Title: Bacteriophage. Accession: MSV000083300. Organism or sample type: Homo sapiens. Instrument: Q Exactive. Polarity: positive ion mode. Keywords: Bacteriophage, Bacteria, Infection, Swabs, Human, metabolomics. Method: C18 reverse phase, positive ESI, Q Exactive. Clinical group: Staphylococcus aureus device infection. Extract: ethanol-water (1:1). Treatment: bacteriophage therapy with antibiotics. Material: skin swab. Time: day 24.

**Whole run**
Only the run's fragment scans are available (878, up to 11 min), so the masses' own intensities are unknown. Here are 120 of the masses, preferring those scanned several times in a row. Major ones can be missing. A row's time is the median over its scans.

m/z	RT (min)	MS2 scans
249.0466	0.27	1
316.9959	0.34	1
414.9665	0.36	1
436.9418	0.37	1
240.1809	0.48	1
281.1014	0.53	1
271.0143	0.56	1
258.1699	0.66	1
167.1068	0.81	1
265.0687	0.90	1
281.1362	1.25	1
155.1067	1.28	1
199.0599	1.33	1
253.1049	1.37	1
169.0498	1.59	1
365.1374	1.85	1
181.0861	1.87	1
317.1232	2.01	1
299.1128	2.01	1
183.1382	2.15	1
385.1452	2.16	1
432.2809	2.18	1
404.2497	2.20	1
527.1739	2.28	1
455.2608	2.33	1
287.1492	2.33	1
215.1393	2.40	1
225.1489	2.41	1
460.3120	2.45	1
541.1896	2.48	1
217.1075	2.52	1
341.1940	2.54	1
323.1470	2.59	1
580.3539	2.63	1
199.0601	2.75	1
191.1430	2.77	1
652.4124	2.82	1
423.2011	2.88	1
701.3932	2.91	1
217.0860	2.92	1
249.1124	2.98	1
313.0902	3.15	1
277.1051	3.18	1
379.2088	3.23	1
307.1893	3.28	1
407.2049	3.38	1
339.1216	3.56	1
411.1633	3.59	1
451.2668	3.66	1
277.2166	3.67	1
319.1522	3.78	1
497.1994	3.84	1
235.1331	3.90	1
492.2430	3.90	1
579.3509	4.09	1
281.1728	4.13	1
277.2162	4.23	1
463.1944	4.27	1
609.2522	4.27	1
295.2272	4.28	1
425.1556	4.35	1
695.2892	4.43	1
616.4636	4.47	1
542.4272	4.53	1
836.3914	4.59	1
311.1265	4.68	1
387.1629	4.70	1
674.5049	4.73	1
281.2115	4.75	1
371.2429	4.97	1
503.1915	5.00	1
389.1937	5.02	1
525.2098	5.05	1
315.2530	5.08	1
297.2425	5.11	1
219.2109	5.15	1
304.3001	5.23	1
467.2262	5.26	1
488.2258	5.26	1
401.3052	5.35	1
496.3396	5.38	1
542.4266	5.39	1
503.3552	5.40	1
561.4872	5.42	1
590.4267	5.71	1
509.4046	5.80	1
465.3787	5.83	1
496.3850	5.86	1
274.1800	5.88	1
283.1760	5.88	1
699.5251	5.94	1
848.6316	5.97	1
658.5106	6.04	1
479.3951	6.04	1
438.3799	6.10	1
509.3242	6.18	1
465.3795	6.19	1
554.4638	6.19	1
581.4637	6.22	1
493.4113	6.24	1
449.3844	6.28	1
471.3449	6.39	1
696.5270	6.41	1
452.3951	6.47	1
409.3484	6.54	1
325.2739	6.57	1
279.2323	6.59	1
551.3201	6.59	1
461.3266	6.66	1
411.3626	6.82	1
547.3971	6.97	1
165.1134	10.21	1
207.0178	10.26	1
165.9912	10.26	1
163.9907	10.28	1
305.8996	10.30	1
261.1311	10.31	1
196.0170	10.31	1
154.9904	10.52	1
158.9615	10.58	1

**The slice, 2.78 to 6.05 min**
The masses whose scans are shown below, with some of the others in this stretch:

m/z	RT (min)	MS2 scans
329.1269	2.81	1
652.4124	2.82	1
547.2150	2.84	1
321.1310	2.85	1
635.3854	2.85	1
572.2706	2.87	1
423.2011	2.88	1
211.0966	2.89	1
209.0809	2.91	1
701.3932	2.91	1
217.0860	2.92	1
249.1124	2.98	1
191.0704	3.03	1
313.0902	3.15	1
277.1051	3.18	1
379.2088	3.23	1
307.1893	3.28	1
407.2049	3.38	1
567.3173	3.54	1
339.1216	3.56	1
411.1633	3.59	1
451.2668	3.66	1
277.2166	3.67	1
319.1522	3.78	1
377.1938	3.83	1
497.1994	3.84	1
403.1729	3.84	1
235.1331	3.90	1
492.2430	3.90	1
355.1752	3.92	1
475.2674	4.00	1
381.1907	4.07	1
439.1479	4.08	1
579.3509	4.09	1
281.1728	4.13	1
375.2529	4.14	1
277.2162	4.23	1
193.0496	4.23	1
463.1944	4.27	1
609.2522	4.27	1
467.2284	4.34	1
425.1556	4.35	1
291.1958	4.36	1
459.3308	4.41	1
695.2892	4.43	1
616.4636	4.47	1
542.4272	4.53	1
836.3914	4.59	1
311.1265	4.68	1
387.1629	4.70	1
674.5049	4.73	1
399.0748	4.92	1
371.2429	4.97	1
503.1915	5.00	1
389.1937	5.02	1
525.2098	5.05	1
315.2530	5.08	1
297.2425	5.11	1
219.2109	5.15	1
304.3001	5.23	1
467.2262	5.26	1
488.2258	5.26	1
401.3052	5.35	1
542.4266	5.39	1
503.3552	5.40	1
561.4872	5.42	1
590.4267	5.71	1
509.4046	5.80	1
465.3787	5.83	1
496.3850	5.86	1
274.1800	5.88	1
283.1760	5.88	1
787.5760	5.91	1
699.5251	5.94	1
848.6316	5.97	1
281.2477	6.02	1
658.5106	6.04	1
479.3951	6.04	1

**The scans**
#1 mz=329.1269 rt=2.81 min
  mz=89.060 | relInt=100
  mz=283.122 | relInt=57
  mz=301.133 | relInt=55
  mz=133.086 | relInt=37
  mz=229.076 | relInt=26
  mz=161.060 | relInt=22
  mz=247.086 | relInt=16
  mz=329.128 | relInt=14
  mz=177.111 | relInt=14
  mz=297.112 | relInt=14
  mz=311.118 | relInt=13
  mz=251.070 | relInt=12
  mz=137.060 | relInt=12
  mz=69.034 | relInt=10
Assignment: Reads as metal adduct ion. A better scan would help confirm this.

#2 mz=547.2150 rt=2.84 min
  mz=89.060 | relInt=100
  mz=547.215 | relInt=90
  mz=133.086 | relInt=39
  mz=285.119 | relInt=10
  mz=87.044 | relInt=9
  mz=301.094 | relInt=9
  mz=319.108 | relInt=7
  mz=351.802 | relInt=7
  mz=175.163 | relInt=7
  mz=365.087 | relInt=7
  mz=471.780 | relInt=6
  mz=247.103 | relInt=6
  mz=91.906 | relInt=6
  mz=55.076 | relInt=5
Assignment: Fragments with one fitting formula: 133.086 C6H13O3+, 89.060 C4H9O2+, 87.044 C4H7O2+. Often a marker: 133.086 (polyethylene glycol unit), 89.060 (polyethylene glycol unit); isomers are possible.

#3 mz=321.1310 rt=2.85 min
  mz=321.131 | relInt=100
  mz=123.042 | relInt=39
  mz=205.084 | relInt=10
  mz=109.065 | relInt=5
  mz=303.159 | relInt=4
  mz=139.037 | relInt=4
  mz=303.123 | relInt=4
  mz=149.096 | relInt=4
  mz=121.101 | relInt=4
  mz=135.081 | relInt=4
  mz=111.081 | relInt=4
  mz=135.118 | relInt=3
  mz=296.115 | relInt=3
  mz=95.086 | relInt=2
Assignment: C15H22NaO6+; most likely C15H22O6 as [M+Na]+. No structure assigned.
Annotated peaks:
  95.086: C7H11+
  109.065: C7H9O+
  111.081: C7H11O+
  121.101: C9H13+
  123.042: C5H8NaO2+ loss of C10H14O4
  135.081: C9H11O+ loss of C6H11NaO5
  139.037: C5H8NaO3+ loss of C10H14O3
  149.096: C10H13O+ loss of C5H9NaO5
  205.084: C10H14NaO3+ loss of C5H8O3
  321.131: C15H22NaO6+ precursor

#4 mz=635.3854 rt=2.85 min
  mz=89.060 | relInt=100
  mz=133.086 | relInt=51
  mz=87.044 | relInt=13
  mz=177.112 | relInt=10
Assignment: Likely HO-PEG14-OH, OCCOCCOCCOCCOCCOCCOCCOCCOCCOCCOCCOCCOCCOCCO (C28H58O15, [M+H]+).
Annotated peaks:
  87.044: C4H7O2+
  89.060: C4H9O2+
  133.086: C6H13O3+
  177.112: C8H17O4+
Structure candidates for C28H58O15 [M+H]+, most likely first:
  0.83 HO-PEG14-OH, OCCOCCOCCOCCOCCOCCOCCOCCOCCOCCOCCOCCOCCOCCO
  0.17 other

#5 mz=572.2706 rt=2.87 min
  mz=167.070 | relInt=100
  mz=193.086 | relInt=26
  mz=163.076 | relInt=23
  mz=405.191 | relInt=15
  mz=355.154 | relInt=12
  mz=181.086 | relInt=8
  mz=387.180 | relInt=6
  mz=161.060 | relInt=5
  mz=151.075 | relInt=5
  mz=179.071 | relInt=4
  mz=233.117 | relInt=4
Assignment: [M+NH4]+ of C27H38O12; a weak lead is Ssioriside, COc1cc(CC(CO)C(COC2OCC(O)C(O)C2O)Cc2cc(OC)c(O)c(OC)c2)cc(OC)c1O or something close to it.
Annotated peaks:
  151.075: C9H11O2+
  161.060: C10H9O2+
  163.076: C10H11O2+
  167.070: C9H11O3+
  179.071: C10H11O3+
  181.086: C10H13O3+
  193.086: C11H13O3+
  233.117: C14H17O3+
  405.191: C22H29O7+ loss of C5H13NO5

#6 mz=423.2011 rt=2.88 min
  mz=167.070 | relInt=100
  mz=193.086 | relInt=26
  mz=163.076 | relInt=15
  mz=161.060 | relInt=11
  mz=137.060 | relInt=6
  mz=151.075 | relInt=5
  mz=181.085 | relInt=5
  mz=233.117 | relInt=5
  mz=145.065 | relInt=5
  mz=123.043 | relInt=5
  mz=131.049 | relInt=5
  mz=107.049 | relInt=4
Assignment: Tentatively 5,5'-Dimethoxysecoisolariciresinol, COc1cc(CC(CO)C(CO)Cc2cc(OC)c(O)c(OC)c2)cc(OC)c1O (C22H30O8, [M+H]+). Likely class: Dibenzylbutane lignans.
Annotated peaks:
  107.049: C7H7O+
  131.049: C9H7O+
  137.060: C8H9O2+
  145.065: C10H9O+
  151.075: C9H11O2+
  161.060: C10H9O2+
  163.076: C10H11O2+
  167.070: C9H11O3+
  181.085: C10H13O3+
  193.086: C11H13O3+
  233.117: C14H17O3+ loss of C8H14O5
Structure candidates for C22H30O8 [M+H]+, most likely first:
  0.55 5,5'-Dimethoxysecoisolariciresinol, COc1cc(CC(CO)C(CO)Cc2cc(OC)c(O)c(OC)c2)cc(OC)c1O
  0.04 COc1cc(CC(O)C(O)CC(O)CCc2cc(OC)c(O)c(OC)c2)ccc1O
  0.41 other

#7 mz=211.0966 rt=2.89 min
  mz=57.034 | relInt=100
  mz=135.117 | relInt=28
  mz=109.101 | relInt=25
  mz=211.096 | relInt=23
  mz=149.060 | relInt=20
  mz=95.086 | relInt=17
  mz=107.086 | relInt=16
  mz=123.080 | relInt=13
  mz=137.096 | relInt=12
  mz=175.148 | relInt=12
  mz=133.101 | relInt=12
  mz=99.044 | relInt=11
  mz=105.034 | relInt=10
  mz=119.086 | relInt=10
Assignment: The ion is C11H15O4+.
Annotated peaks:
  57.034: C3H5O+ loss of C8H10O3
  95.086: C7H11+ loss of C4H4O4
  99.044: C5H7O2+ loss of C6H8O2
  105.034: C7H5O+ loss of C4H10O3
  107.086: C8H11+ loss of C3H4O4
  109.101: C8H13+ loss of C3H2O4
  119.086: C9H11+ loss of C2H4O4
  123.080: C8H11O+ loss of C3H4O3
  133.101: C10H13+ loss of CH2O4
  137.096: C9H13O+ loss of C2H2O3
  149.060: C9H9O2+ loss of C2H6O2
  211.096: C11H15O4+ precursor

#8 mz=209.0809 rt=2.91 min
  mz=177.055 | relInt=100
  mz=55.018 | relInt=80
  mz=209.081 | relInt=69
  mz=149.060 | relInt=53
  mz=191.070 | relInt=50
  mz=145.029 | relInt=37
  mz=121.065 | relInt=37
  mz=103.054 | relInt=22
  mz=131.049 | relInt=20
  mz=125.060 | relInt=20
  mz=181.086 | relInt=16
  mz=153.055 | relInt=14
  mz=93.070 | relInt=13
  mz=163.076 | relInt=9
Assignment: Likely Sinapaldehyde, COc1cc(C=CC=O)cc(OC)c1O (C11H12O4, [M+H]+).
Annotated peaks:
  55.018: C3H3O+ loss of C8H10O3
  93.070: C7H9+ loss of C4H4O4
  103.054: C8H7+ loss of C3H6O4
  121.065: C8H9O+ loss of C3H4O3
  125.060: C7H9O2+ loss of C4H4O2
  131.049: C9H7O+ loss of C2H6O3
  145.029: C9H5O2+
  149.060: C9H9O2+ loss of C2H4O2
  153.055: C8H9O3+ loss of C3H4O
  163.076: C10H11O2+ loss of CH2O2
  177.055: C10H9O3+ feruloyl acylium
  181.086: C10H13O3+ loss of CO
  191.070: C11H11O3+ loss of H2O
  209.081: C11H13O4+ precursor
Structure candidates for C11H12O4 [M+H]+, most likely first:
  0.84 Sinapaldehyde, COc1cc(C=CC=O)cc(OC)c1O
  0.16 other

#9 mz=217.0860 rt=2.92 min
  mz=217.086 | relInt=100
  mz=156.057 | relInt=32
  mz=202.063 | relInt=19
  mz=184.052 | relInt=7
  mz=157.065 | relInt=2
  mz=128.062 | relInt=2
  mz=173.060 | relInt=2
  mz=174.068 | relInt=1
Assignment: The ion is C13H13O3+.
Annotated peaks:
  156.057: C11H8O+•
  157.065: C11H9O+ loss of C2H4O2
  173.060: C11H9O2+ loss of C2H4O
  184.052: C12H8O2+•
  202.063: C12H10O3+•
  217.086: C13H13O3+ precursor

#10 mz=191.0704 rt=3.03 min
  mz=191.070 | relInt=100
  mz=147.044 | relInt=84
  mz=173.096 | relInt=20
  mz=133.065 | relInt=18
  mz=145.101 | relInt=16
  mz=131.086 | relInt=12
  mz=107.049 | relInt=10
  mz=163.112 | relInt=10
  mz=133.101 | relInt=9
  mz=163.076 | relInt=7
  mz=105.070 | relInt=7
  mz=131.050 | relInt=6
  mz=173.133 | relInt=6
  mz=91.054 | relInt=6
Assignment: The ion is C11H11O3+.
Annotated peaks:
  91.054: C7H7+ loss of C4H4O3
  105.070: C8H9+ loss of C3H2O3
  107.049: C7H7O+ loss of C4H4O2
  131.050: C9H7O+ loss of C2H4O2
  133.065: C9H9O+ loss of C2H2O2
  147.044: C9H7O2+ loss of C2H4O
  163.076: C10H11O2+ loss of CO
  191.070: C11H11O3+ precursor

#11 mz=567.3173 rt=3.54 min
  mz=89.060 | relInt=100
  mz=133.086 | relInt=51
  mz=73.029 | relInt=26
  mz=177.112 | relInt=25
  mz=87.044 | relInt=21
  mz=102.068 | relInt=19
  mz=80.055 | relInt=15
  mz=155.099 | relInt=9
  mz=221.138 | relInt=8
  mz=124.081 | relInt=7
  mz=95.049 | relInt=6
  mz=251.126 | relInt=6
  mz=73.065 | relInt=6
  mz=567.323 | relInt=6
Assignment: Ion formula probably C25H52NaO10S+. The call may need more than this one scan.
Annotated peaks:
  73.029: C3H5O2+
  73.065: C4H9O+
  87.044: C4H7O2+
  89.060: C4H9O2+
  95.049: C6H7O+
  133.086: C6H13O3+
  177.112: C8H17O4+
  221.138: C10H21O5+
  567.323: C25H52NaO10S+ precursor
Structure candidates for C25H52O10S [M+Na]+, most likely first:
  0.28 CCCCCCCCCCCCCOCCOCCOCCOCCOCCOCCOS(=O)(=O)O
  0.72 other

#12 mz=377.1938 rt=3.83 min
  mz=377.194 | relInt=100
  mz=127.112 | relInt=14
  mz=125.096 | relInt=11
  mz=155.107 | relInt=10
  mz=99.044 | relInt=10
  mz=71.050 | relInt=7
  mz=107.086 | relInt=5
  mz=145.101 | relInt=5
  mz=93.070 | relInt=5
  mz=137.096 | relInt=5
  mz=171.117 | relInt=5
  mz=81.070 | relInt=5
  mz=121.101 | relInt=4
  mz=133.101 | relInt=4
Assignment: The ion is C19H30NaO6+. Another ion of the same compound would help confirm this.
Annotated peaks:
  71.050: C4H7O+
  81.070: C6H9+
  93.070: C7H9+
  99.044: C5H7O2+
  107.086: C8H11+
  121.101: C9H13+
  125.096: C8H13O+
  127.112: C8H15O+
  133.101: C10H13+
  137.096: C9H13O+
  145.101: C11H13+
  155.107: C9H15O2+
  171.117: C13H15+
  377.194: C19H30NaO6+ precursor

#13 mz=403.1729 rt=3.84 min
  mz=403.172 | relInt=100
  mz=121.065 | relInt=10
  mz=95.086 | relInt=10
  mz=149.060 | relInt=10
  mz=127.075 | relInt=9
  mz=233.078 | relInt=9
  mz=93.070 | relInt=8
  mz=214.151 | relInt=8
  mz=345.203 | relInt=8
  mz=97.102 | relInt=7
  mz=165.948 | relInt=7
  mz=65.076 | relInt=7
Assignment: Ion formula probably C20H28NaO7+.
Annotated peaks:
  93.070: C7H9+
  95.086: C7H11+
  97.102: C7H13+
  121.065: C8H9O+
  127.075: C7H11O2+
  149.060: C9H9O2+
  233.078: C11H14NaO4+ loss of C9H14O3
  403.172: C20H28NaO7+ precursor
Structure candidates for C20H28O7 [M+Na]+, most likely first:
  0.10 Deacetylisovaltrate, CC(C)CC(=O)OCC1=COC(OC(=O)CC(C)C)C2C1=CC(O)C21CO1
  0.90 other

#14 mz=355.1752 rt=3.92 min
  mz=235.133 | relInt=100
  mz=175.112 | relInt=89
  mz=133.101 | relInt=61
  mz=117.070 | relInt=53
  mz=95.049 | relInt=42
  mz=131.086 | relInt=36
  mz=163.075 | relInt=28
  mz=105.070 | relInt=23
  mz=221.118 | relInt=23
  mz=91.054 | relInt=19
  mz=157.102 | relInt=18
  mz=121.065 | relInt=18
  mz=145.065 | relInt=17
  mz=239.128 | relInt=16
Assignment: C18H27O7+; most likely C18H26O7 as [M+H]+. No structure assigned.
Annotated peaks:
  91.054: C7H7+
  95.049: C6H7O+
  105.070: C8H9+
  117.070: C9H9+
  121.065: C8H9O+
  131.086: C10H11+
  133.101: C10H13+
  145.065: C10H9O+
  157.102: C12H13+ loss of C6H14O7
  163.075: C10H11O2+ loss of C8H16O5
  175.112: C12H15O+ loss of C6H12O6
  221.118: C13H17O3+ loss of C5H10O4
  235.133: C14H19O3+ loss of C4H8O4
  239.128: C13H19O4+ loss of C5H8O3

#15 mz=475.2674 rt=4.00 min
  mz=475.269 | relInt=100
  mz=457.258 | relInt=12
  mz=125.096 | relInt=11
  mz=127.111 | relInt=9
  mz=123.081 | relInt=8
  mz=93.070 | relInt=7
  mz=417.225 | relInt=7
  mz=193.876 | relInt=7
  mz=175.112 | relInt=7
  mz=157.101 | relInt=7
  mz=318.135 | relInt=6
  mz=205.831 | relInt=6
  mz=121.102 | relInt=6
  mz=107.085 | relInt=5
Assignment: Ion formula probably C25H40NaO7+.
Annotated peaks:
  93.070: C7H9+
  107.085: C8H11+
  121.102: C9H13+
  123.081: C8H11O+
  125.096: C8H13O+
  127.111: C8H15O+
  157.101: C12H13+
  175.112: C12H15O+
  417.225: C22H34NaO6+ loss of C3H6O
  457.258: C25H38NaO6+ loss of H2O
  475.269: C25H40NaO7+ precursor

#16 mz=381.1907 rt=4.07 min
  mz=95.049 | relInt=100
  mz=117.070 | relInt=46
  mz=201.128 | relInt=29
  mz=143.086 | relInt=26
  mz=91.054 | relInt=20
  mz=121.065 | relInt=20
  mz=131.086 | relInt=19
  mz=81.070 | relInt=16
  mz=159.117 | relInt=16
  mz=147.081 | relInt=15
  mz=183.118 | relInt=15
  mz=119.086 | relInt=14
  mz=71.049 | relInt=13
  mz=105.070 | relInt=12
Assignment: C20H29O7+; most likely C20H28O7 as [M+H]+. No structure assigned.
Annotated peaks:
  71.049: C4H7O+
  81.070: C6H9+
  91.054: C7H7+
  95.049: C6H7O+
  105.070: C8H9+
  117.070: C9H9+
  119.086: C9H11+
  121.065: C8H9O+
  131.086: C10H11+
  143.086: C11H11+
  147.081: C10H11O+
  159.117: C12H15+
  183.118: C14H15+ loss of C6H14O7
  201.128: C14H17O+ loss of C6H12O6

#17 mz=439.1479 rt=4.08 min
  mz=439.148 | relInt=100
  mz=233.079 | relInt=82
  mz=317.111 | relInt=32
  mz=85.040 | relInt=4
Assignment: C21H24N2NaO7+; most likely C21H24N2O7 as [M+Na]+. No structure assigned.
Annotated peaks:
  85.040: C3H5N2O+
  233.079: C11H14NaO4+
  317.111: C14H18N2NaO5+ loss of C7H6O2
  439.148: C21H24N2NaO7+ precursor

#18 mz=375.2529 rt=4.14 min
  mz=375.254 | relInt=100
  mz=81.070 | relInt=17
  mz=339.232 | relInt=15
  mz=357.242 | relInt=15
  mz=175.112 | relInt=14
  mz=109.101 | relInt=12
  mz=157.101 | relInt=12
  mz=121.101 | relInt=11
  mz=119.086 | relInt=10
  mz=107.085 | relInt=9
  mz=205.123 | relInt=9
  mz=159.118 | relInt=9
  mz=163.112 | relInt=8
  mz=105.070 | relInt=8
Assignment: The ion is C23H35O4+.
Annotated peaks:
  81.070: C6H9+
  105.070: C8H9+
  107.085: C8H11+
  109.101: C8H13+
  119.086: C9H11+
  121.101: C9H13+
  157.101: C12H13+
  159.118: C12H15+
  163.112: C11H15O+
  175.112: C12H15O+
  205.123: C13H17O2+ loss of C10H18O2
  339.232: C23H31O2+ loss of 2 H2O
  357.242: C23H33O3+ loss of H2O
  375.254: C23H35O4+ precursor

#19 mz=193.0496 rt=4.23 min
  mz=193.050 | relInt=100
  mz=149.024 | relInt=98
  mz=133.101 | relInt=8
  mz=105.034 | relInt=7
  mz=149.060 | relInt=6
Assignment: The ion is C10H9O4+.
Annotated peaks:
  105.034: C7H5O+ loss of C3H4O3
  149.024: C8H5O3+ loss of C2H4O
  149.060: C9H9O2+ loss of CO2
  193.050: C10H9O4+ precursor
Structure candidates, most likely first:
  0.14 4-[(2-hydroxyethoxy)carbonyl]benzoic acid, O=C(O)c1ccc(C(=O)OCCO)cc1 as [M+H-H2O]+
  0.07 3,6-dioxabicyclo[6.2.2]dodeca-1(10),8,11-triene-2,7-dione, O=C1OCCOC(=O)c2ccc1cc2 as [M+H]+
  0.79 other

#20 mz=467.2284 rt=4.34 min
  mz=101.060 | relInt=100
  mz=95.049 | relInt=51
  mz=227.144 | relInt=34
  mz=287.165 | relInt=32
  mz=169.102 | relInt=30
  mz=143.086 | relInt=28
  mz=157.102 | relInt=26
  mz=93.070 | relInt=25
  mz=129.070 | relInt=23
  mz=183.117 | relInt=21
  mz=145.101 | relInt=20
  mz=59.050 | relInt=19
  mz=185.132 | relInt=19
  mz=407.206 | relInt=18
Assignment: C24H35O9+; most likely C24H34O9 as [M+H]+. No structure assigned.
Annotated peaks:
  59.050: C3H7O+
  93.070: C7H9+
  95.049: C6H7O+
  101.060: C5H9O2+
  129.070: C10H9+
  143.086: C11H11+
  145.101: C11H13+
  157.102: C12H13+
  169.102: C13H13+
  183.117: C14H15+
  185.132: C14H17+
  227.144: C16H19O+
  287.165: C18H23O3+ loss of C6H12O6
  407.206: C22H31O7+ loss of C2H4O2

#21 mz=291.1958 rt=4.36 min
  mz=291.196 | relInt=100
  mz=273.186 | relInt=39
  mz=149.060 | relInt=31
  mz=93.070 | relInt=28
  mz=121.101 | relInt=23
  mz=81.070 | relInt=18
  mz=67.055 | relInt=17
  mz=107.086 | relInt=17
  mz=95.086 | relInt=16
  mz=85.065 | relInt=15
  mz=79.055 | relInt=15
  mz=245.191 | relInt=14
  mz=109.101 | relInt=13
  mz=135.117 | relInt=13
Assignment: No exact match. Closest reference: FA 18:2;O3 ([M+H-2H2O]+ 293.2111), shifted by -2.0157 (-H2). Ion formula C18H27O3+. Treat the relationship as a lead only.
Annotated peaks:
  67.055: C5H7+
  79.055: C6H7+
  81.070: C6H9+
  93.070: C7H9+ loss of C11H18O3
  95.086: C7H11+ loss of C11H16O3
  107.086: C8H11+ loss of C10H16O3
  109.101: C8H13+ loss of C10H14O3
  121.101: C9H13+ loss of C9H14O3
  135.117: C10H15+ loss of C8H12O3
  245.191: C17H25O+ loss of CH2O2
  273.186: C18H25O2+ loss of H2O
  291.196: C18H27O3+ precursor

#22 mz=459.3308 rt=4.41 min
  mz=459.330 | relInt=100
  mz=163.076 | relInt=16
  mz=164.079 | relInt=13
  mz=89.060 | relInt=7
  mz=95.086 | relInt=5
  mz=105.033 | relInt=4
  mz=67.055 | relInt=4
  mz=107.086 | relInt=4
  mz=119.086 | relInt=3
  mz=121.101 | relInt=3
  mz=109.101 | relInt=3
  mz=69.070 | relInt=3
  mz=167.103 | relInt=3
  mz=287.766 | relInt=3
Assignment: Fragments with one fitting formula: 121.101 C9H13+, 119.086 C9H11+, 109.101 C8H13+, 107.086 C8H11+, 95.086 C7H11+, 89.060 C4H9O2+, 69.070 C5H9+, 67.055 C5H7+. Often a marker: 89.060 (polyethylene glycol unit); isomers are possible.

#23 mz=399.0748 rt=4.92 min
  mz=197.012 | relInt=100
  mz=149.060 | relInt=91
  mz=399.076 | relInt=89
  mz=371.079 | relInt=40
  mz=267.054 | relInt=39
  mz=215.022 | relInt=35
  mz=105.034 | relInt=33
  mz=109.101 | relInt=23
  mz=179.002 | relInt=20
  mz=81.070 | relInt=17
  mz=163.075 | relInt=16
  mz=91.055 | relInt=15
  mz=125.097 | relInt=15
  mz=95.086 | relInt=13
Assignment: Best formula C17H18O9S as [M+H]+; not identified further.
Annotated peaks:
  81.070: C6H9+
  91.055: C7H7+
  95.086: C7H11+
  105.034: C7H5O+
  109.101: C8H13+
  125.097: C8H13O+
  149.060: C9H9O2+
  163.075: C10H11O2+
  179.002: C5H7O5S+
  197.012: C5H9O6S+
  215.022: C5H11O7S+ loss of C12H8O2
  267.054: C9H15O7S+ loss of C8H4O2
  371.079: C16H19O8S+ loss of CO
  399.076: C17H19O9S+ precursor

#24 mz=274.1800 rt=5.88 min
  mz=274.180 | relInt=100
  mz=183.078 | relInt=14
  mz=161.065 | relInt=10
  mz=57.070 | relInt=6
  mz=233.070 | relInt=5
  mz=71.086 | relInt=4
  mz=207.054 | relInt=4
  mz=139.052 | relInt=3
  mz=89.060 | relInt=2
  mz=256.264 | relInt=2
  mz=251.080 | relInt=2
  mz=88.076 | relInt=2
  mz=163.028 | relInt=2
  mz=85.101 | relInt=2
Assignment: Fragments with one fitting formula: 89.060 C4H9O2+, 88.076 C4H10NO+, 85.101 C6H13+, 71.086 C5H11+. Often a marker: 89.060 (polyethylene glycol unit); isomers are possible.

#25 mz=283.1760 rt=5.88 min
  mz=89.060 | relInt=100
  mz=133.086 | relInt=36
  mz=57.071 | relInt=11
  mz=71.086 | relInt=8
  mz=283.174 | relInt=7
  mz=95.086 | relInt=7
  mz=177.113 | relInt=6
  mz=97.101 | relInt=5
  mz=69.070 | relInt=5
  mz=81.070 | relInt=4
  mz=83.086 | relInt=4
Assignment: Likely Hexaethylene glycol, OCCOCCOCCOCCOCCOCCO (C12H26O7, [M+H]+). Likely class: Organooxygen compounds.
Annotated peaks:
  57.071: C4H9+
  69.070: C5H9+
  71.086: C5H11+
  81.070: C6H9+
  83.086: C6H11+
  89.060: C4H9O2+ loss of C8H18O5
  95.086: C7H11+
  97.101: C7H13+
  133.086: C6H13O3+ loss of C6H14O4
  177.113: C8H17O4+ loss of C4H10O3
  283.174: C12H27O7+ precursor
Structure candidates for C12H26O7 [M+H]+, most likely first:
  0.90 Hexaethylene glycol, OCCOCCOCCOCCOCCOCCO
  0.10 other

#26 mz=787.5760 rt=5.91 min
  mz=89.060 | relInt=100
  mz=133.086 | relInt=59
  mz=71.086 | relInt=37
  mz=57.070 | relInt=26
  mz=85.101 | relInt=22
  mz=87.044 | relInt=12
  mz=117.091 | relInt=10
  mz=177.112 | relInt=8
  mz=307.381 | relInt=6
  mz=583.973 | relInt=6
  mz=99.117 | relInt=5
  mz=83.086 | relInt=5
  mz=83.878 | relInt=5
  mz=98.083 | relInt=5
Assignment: [M+H]+ of C40H82O14; a weak lead is CCCCCCCCCCCCCCOCCOCCOCCOCCOCCOCCOCCOCCOCCOCCOCCOCCOCCO or something close to it.
Annotated peaks:
  57.070: C4H9+
  71.086: C5H11+
  83.086: C6H11+
  85.101: C6H13+
  87.044: C4H7O2+
  89.060: C4H9O2+
  99.117: C7H15+
  117.091: C6H13O2+
  133.086: C6H13O3+
  177.112: C8H17O4+
Structure candidates for C40H82O14 [M+H]+, most likely first:
  0.41 CCCCCCCCCCCCCCOCCOCCOCCOCCOCCOCCOCCOCCOCCOCCOCCOCCOCCO
  0.59 other

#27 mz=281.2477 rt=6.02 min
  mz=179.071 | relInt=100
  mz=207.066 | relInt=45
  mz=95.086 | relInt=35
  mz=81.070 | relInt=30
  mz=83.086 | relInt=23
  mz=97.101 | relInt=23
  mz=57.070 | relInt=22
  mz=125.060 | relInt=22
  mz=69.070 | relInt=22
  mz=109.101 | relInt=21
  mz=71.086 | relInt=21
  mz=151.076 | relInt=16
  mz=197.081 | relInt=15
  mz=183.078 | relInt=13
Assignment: The ion is C18H33O2+.
Annotated peaks:
  57.070: C4H9+
  69.070: C5H9+
  71.086: C5H11+
  81.070: C6H9+
  83.086: C6H11+ loss of C12H22O2
  95.086: C7H11+ loss of C11H22O2
  97.101: C7H13+ loss of C11H20O2
  109.101: C8H13+ loss of C10H20O2
  125.060: C7H9O2+ loss of C11H24

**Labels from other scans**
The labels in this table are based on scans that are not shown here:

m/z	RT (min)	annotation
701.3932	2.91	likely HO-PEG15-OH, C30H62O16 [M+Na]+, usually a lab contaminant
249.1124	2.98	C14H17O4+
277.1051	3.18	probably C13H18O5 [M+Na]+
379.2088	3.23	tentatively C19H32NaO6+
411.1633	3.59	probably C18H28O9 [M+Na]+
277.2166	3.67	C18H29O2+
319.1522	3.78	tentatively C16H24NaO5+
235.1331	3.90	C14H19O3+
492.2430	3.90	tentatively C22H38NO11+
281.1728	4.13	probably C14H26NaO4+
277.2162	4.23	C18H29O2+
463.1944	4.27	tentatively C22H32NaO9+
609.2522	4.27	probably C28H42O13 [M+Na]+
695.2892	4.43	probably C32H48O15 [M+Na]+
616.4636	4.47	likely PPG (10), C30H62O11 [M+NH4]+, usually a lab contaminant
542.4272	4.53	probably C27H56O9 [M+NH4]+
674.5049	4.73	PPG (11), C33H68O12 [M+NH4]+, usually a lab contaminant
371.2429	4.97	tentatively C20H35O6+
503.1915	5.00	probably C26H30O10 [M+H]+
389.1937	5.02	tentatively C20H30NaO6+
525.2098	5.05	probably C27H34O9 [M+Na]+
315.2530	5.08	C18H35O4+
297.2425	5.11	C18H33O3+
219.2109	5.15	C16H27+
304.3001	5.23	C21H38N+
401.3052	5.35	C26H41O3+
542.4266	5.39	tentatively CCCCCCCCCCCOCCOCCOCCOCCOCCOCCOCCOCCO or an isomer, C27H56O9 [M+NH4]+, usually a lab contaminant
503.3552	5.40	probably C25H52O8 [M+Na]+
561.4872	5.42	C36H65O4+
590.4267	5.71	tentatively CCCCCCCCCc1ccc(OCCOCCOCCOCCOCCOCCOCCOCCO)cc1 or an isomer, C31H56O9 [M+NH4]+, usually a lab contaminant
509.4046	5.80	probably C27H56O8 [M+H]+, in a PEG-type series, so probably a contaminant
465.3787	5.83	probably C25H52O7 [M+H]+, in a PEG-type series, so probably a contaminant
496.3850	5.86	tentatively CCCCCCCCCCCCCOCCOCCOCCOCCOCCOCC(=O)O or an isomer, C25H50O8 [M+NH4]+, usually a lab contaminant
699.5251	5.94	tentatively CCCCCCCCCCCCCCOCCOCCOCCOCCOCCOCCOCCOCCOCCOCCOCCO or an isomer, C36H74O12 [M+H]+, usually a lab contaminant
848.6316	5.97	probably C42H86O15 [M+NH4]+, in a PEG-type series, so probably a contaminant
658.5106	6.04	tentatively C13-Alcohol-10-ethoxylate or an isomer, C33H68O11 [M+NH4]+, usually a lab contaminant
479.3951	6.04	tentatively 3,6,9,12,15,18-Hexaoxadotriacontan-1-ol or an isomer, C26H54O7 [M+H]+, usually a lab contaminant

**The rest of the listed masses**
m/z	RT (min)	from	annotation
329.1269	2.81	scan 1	probably a metal adduct ion
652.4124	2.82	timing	probably [M+NH4]+ of the molecule that gives 635.3854 (likely HO-PEG14-OH), usually a lab contaminant
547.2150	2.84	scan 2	no label
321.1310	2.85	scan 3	probably C15H22O6 [M+Na]+
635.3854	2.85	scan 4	likely HO-PEG14-OH, C28H58O15 [M+H]+, usually a lab contaminant
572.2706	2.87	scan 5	tentatively Ssioriside or an isomer, C27H38O12 [M+NH4]+
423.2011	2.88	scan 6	tentatively 5,5'-Dimethoxysecoisolariciresinol, C22H30O8 [M+H]+
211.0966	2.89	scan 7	C11H15O4+
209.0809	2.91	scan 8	likely Sinapaldehyde, C11H12O4 [M+H]+
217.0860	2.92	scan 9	C13H13O3+
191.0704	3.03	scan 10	C11H11O3+
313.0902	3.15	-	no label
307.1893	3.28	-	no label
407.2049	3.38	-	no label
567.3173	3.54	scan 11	tentatively C25H52NaO10S+
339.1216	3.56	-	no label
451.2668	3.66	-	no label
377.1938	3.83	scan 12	probably C19H30NaO6+
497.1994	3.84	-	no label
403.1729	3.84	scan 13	tentatively C20H28NaO7+
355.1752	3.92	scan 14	probably C18H26O7 [M+H]+
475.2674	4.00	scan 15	tentatively C25H40NaO7+
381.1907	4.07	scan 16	probably C20H28O7 [M+H]+
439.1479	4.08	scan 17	probably C21H24N2O7 [M+Na]+
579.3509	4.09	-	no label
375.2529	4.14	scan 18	C23H35O4+
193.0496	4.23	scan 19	C10H9O4+
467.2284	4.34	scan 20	probably C24H34O9 [M+H]+
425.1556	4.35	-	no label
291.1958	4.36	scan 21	C18H27O3+
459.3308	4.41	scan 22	no label
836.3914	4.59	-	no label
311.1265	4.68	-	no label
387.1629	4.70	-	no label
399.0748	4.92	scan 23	probably C17H18O9S [M+H]+
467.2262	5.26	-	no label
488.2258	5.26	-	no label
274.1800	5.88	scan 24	no label
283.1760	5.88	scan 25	likely Hexaethylene glycol, C12H26O7 [M+H]+, usually a lab contaminant
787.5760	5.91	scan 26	tentatively CCCCCCCCCCCCCCOCCOCCOCCOCCOCCOCCOCCOCCOCCOCCOCCOCCOCCO or an isomer, C40H82O14 [M+H]+, usually a lab contaminant
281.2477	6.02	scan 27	C18H33O2+

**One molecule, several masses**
- At 2.85 min, 2 masses probably come from one molecule, likely HO-PEG14-OH (C28H58O15), usually a lab contaminant: 635.3854 [M+H]+ and 652.4124 [M+NH4]+.